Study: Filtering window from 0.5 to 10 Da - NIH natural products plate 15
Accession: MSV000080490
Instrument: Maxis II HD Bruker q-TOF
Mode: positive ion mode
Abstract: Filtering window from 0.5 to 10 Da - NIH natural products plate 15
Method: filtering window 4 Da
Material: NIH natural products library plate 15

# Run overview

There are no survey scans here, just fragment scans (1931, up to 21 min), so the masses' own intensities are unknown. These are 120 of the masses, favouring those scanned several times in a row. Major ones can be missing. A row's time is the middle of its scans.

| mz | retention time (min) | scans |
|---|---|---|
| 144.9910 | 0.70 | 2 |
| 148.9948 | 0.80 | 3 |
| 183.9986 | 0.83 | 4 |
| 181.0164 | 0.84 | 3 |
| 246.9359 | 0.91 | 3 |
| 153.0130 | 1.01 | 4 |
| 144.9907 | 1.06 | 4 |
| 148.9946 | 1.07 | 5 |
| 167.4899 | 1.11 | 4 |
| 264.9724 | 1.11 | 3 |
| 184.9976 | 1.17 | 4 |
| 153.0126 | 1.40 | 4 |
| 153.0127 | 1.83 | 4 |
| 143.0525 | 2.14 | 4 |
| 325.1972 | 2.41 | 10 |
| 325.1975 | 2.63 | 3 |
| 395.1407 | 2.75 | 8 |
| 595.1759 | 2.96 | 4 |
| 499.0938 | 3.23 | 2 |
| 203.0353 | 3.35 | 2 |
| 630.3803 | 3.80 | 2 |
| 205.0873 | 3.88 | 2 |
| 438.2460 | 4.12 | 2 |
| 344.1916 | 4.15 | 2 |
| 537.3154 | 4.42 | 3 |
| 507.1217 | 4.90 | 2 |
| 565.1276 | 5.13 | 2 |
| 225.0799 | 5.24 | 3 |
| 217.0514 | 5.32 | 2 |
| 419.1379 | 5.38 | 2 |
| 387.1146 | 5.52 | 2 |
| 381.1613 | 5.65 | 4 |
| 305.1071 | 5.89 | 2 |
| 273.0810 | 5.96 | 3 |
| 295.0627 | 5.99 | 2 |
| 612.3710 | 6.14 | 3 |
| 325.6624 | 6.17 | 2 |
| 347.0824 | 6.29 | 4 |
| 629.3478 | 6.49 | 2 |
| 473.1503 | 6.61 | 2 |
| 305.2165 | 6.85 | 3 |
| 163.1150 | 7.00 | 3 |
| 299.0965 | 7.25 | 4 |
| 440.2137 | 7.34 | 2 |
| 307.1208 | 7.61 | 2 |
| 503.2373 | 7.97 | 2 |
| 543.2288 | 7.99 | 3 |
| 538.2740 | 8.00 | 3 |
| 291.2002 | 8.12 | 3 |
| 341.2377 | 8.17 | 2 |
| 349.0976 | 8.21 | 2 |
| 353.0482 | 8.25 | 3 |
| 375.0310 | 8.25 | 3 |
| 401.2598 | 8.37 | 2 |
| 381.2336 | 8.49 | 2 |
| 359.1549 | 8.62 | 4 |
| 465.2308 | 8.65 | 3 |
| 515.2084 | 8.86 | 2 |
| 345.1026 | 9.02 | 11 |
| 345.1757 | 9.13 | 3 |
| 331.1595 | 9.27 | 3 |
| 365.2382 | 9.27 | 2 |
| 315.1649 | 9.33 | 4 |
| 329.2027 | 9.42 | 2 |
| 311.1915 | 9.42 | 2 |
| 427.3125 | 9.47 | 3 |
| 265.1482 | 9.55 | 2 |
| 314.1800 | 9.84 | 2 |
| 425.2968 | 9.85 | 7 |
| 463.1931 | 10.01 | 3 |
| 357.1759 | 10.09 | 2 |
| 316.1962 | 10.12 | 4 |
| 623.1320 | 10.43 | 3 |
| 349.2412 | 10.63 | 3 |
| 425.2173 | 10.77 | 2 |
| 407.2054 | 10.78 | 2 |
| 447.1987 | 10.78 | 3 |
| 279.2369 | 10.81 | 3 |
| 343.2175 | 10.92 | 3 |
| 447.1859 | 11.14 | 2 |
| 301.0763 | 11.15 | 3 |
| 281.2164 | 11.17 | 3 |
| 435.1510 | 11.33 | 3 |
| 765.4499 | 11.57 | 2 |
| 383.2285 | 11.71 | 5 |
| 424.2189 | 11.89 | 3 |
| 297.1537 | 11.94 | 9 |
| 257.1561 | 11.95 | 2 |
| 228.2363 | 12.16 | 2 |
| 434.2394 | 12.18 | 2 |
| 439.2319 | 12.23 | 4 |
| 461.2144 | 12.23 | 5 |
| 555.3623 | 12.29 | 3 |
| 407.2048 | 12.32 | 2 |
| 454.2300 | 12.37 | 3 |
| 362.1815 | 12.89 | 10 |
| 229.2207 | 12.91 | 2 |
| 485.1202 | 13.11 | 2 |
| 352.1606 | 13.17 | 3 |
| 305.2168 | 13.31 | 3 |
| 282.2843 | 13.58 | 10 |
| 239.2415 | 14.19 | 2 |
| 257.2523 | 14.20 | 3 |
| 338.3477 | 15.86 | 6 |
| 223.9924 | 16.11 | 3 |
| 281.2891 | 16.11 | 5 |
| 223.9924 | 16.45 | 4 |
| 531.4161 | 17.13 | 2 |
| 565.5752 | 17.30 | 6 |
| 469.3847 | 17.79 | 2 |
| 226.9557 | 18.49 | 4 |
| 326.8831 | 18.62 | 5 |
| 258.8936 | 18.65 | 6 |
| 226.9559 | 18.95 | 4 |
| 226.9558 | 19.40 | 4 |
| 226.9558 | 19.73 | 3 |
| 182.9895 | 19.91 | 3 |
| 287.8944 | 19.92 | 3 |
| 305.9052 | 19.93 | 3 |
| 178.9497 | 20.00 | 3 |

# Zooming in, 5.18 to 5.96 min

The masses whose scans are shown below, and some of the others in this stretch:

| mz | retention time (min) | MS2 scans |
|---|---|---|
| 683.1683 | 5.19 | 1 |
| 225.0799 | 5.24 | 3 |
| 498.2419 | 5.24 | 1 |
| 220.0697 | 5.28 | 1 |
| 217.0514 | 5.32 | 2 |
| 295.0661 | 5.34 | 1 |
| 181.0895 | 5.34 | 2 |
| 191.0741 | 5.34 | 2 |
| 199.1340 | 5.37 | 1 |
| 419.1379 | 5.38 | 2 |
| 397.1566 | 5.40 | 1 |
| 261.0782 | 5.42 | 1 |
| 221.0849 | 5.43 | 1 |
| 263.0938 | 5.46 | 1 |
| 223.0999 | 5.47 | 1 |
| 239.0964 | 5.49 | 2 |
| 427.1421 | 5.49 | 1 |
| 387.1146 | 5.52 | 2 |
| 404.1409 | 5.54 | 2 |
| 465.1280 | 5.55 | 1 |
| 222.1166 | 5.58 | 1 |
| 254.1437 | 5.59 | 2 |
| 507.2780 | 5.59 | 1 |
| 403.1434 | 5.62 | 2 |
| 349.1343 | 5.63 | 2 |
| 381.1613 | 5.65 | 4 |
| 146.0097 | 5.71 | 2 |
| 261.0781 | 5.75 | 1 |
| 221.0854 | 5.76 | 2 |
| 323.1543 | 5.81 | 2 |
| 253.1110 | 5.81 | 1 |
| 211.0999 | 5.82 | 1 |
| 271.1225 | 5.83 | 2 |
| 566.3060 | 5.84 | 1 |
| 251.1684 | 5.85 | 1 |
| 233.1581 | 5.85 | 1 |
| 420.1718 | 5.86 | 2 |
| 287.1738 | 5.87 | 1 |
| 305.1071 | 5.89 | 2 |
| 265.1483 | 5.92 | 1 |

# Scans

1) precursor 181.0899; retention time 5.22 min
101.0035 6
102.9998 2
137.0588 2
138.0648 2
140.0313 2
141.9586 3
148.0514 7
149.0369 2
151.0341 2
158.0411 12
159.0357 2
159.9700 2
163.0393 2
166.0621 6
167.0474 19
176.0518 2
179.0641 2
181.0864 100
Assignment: Ion formula probably C10H13O3+.

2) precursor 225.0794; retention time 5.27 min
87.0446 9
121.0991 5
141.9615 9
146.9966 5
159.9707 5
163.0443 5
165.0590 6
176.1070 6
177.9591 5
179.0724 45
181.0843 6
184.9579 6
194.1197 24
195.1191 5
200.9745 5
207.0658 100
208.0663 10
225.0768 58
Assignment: Precursor loses CH2O2 to 179.0724. By mass alone: 87.0446 C4H7O2+. Formula: undetermined. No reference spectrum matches.

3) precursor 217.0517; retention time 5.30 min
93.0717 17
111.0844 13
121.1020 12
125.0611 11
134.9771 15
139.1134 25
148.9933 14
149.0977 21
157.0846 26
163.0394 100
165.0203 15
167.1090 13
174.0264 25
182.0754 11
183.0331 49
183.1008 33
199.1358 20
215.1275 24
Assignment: Formula: undetermined. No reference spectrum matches.

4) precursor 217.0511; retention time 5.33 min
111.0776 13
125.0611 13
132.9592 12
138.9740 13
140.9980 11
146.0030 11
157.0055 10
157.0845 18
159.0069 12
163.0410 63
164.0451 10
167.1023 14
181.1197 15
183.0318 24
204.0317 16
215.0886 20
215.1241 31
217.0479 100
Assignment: Formula: undetermined. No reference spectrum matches.

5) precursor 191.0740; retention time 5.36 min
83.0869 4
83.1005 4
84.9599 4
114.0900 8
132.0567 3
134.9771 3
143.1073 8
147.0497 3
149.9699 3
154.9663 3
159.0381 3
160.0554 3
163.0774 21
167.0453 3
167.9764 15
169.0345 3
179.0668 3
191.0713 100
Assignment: Precursor loses CO to 163.0774. By mass alone: 83.0869 C6H11+. Formula: undetermined. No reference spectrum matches.

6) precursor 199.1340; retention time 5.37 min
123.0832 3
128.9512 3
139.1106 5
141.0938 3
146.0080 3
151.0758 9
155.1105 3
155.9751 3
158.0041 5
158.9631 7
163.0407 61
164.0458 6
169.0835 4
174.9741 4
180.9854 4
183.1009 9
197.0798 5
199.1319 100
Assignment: Ion formula probably C11H19O3+. This spectrum alone may not be enough to confirm it.

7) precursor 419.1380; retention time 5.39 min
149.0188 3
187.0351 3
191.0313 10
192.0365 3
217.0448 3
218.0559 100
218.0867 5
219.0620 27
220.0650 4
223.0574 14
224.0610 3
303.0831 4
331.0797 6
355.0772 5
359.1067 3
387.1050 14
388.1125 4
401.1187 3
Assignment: Formula candidates: C21H22F2N2O3P+ 0.90. If right, neutral C21H21F2N2O3P, [M+H]+. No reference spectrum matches.

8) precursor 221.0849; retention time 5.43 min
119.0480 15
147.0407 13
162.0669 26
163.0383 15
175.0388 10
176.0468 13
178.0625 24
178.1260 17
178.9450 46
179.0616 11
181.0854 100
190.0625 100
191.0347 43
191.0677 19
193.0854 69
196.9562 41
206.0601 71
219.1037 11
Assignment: Ion C12H13O4+, likely [M+H]+ of C12H12O4; structure open. Estimated probability 0.77.
Peak assignments:
- 163.0383: C9H7O3+ (C3H6O lost)
- 175.0388: C10H7O3+ (C2H6O lost)
- 191.0347: C10H7O4+ (C2H6 lost)
- 193.0854: C11H13O3+ (CO lost)

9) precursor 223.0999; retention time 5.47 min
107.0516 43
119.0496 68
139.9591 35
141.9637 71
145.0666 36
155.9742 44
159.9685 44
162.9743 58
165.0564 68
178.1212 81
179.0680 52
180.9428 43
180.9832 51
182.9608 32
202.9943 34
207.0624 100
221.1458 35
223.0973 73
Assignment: Formula: undetermined. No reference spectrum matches.

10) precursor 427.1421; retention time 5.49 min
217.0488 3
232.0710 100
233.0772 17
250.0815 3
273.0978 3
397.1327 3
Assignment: Ion formula probably C21H24NaO8+. Estimated probability 0.65.
Chance of each structure for C21H24O8 [M+Na]+:
- 10% Nitidanin, COc1cc(C2Oc3cc(C=CCO)cc(OC)c3OC2CO)cc(OC)c1O
- 10% COc1cc(C(=O)C(CO)Oc2c(OC)cc(C=CCO)cc2OC)ccc1O
- 80% not listed

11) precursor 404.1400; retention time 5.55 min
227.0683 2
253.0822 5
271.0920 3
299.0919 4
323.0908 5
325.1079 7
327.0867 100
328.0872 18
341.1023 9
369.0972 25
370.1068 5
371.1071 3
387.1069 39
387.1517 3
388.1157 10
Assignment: Tentatively COc1cc(C2=CC(=O)OC2CC(=O)O)c(OC)c(O)c1-c1ccc(O)cc1 (C20H18O8, [M+NH4]+). Estimated probability 0.54.
Peak assignments:
- 299.0919: C17H15O5+ (C3H7NO3 lost)
- 323.0908: C19H15O5+
- 325.1079: C19H17O5+ (CH5NO3 lost)
- 327.0867: C18H15O6+ (C2H7NO2 lost)
- 341.1023: C19H17O6+ (CH5NO2 lost)
- 369.0972: C20H17O7+ (H2O + NH3 lost)
- 387.1069: C20H19O8+ (NH3 lost)
Chance of each structure for C20H18O8 [M+NH4]+:
- 54% COc1cc(C2=CC(=O)OC2CC(=O)O)c(OC)c(O)c1-c1ccc(O)cc1
- 15% Terphenolide, COc1cc(-c2ccc(O)cc2)c(OC)c(O)c1C1=CC(=O)OC1CC(=O)O
- 4% Diferulic acid, COc1cc(C=CC(=O)O)cc(-c2cc(C=CC(=O)O)cc(OC)c2O)c1O
- 27% not listed

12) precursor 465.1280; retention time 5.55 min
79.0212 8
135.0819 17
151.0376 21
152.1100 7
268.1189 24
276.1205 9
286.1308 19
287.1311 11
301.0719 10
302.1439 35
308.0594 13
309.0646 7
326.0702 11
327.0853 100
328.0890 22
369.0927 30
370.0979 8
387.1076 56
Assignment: By mass alone: 135.0819 C9H11O+. Formula candidates: C20H25N4O5S2+ 0.10. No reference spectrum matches.

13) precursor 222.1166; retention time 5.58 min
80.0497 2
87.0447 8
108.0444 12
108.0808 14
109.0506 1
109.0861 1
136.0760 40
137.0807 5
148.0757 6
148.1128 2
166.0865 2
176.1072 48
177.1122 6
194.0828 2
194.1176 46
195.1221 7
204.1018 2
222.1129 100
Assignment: Ion C12H16NO3+, likely [M+H]+ of C12H15NO3; structure open. Estimated probability 0.84.
Peak assignments:
- 87.0447: C4H7O2+ (C8H9NO lost)
- 108.0444: C6H6NO+ (C6H10O2 lost)
- 108.0808: C7H10N+ (C5H6O3 lost)
- 136.0760: C8H10NO+ (C4H6O2 lost)
- 148.0757: C9H10NO+ (C3H6O2 lost)
- 176.1072: C11H14NO+ (CH2O2 lost)
- 194.0828: C10H12NO3+ (C2H4 lost)
- 194.1176: C11H16NO2+ (CO lost)
- 204.1018: C12H14NO2+ (H2O lost)
- 222.1129: precursor

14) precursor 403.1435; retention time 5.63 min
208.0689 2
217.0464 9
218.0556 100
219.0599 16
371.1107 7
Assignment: Ion formula probably C21H23O8+. This ion alone may not settle the call.

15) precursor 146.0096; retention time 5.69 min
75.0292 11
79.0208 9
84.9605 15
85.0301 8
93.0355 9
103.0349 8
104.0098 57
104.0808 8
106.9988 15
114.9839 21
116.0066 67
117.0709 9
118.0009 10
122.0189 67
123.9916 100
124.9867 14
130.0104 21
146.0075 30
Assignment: Formula: undetermined. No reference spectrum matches.

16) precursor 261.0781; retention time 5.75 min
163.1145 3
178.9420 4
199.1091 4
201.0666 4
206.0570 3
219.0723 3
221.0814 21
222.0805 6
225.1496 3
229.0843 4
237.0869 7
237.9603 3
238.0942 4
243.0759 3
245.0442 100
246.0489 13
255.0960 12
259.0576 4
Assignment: Reads as metal adduct ion. Estimated probability 0.61.

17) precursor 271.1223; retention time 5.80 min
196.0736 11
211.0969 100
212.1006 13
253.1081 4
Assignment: Formula candidates: C14H15N4O2+ 0.53. If right, neutral C14H14N4O2, [M+H]+. If C14H15N4O2+: assigned product ions: 253.1081 C14H13N4O+, 211.0969 C12H11N4+. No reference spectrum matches.

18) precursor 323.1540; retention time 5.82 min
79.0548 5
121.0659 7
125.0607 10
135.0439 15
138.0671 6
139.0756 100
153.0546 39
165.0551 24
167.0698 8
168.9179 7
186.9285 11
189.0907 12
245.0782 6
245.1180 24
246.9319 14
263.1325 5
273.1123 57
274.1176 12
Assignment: By mass alone: 125.0607 C7H9O2+, 121.0659 C8H9O+, 79.0548 C6H7+. Formula: undetermined. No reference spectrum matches.

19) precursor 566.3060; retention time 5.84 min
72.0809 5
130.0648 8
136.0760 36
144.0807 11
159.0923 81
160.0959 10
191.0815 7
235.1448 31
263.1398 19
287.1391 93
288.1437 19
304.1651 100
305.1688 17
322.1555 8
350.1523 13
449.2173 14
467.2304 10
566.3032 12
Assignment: By mass alone: 144.0807 C10H10N+, 72.0809 C4H10N+. Formula: undetermined. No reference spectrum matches.

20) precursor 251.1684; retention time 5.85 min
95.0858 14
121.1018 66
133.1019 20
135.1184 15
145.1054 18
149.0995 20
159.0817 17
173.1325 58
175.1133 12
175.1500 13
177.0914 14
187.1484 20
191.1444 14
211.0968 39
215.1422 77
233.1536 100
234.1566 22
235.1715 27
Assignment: Formula: undetermined. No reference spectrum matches.

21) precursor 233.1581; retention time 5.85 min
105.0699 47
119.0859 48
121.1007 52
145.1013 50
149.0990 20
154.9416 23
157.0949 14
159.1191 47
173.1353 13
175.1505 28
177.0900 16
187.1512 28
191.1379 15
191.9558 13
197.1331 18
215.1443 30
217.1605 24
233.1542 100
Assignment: Precursor loses CH2O2 to 187.1512, C2H4O2 to 173.1353. Formula: undetermined. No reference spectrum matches.

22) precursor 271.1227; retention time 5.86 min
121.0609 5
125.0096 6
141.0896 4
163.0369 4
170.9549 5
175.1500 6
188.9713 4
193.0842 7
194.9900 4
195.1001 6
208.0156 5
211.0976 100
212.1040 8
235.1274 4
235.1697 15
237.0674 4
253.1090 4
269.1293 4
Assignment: Formula candidates: C14H15N4O2+ 0.18. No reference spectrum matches.

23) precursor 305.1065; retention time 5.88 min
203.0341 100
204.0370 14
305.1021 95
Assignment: Ion formula probably C16H17O6+. Estimated probability 0.79.
Peak assignments:
- 203.0341: C11H7O4+ (C5H10O2 lost)
- 305.1021: precursor

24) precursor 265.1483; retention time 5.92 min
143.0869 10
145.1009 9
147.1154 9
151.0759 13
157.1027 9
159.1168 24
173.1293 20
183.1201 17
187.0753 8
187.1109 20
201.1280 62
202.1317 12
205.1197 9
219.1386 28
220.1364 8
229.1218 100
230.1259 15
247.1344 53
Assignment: By mass alone: 159.1168 C12H15+, 157.1027 C12H13+, 143.0869 C11H11+. Formula: undetermined. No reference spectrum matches.

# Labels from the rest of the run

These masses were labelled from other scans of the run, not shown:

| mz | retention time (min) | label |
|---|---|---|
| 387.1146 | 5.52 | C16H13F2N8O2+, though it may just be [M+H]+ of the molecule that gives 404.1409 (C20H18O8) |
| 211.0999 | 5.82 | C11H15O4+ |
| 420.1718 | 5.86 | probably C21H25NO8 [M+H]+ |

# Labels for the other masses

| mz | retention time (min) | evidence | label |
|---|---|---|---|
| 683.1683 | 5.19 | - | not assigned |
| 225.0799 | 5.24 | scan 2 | not assigned |
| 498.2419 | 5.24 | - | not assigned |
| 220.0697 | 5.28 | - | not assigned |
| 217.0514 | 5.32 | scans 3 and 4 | not assigned |
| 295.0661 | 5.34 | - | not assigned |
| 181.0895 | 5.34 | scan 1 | tentatively C10H13O3+ |
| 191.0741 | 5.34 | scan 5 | not assigned |
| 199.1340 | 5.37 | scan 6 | tentatively C11H19O3+ |
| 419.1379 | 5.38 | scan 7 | not assigned |
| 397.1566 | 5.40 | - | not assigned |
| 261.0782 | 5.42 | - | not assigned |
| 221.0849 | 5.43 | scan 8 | probably C12H12O4 [M+H]+ |
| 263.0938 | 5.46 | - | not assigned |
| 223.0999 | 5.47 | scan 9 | not assigned |
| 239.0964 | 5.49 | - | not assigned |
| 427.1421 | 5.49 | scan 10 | tentatively C21H24NaO8+ |
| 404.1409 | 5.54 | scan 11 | tentatively COc1cc(C2=CC(=O)OC2CC(=O)O)c(OC)c(O)c1-c1ccc(O)cc1, C20H18O8 [M+NH4]+ |
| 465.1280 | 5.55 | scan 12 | not assigned |
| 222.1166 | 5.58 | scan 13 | probably C12H15NO3 [M+H]+ |
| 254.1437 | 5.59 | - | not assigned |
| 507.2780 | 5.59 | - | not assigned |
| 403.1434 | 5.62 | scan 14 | tentatively C21H23O8+ |
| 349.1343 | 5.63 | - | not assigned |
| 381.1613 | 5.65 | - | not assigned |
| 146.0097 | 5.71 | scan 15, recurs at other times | not assigned (perhaps background, or a peak's tail) |
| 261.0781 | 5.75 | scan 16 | probably a metal adduct ion |
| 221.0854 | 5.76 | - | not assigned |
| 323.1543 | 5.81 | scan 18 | not assigned |
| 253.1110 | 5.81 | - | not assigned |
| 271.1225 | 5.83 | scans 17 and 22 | not assigned |
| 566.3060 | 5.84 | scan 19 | not assigned |
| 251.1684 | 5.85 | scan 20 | not assigned |
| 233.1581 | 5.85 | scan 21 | not assigned |
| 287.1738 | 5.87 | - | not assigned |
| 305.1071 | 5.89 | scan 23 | tentatively C16H17O6+ |
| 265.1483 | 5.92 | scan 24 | not assigned |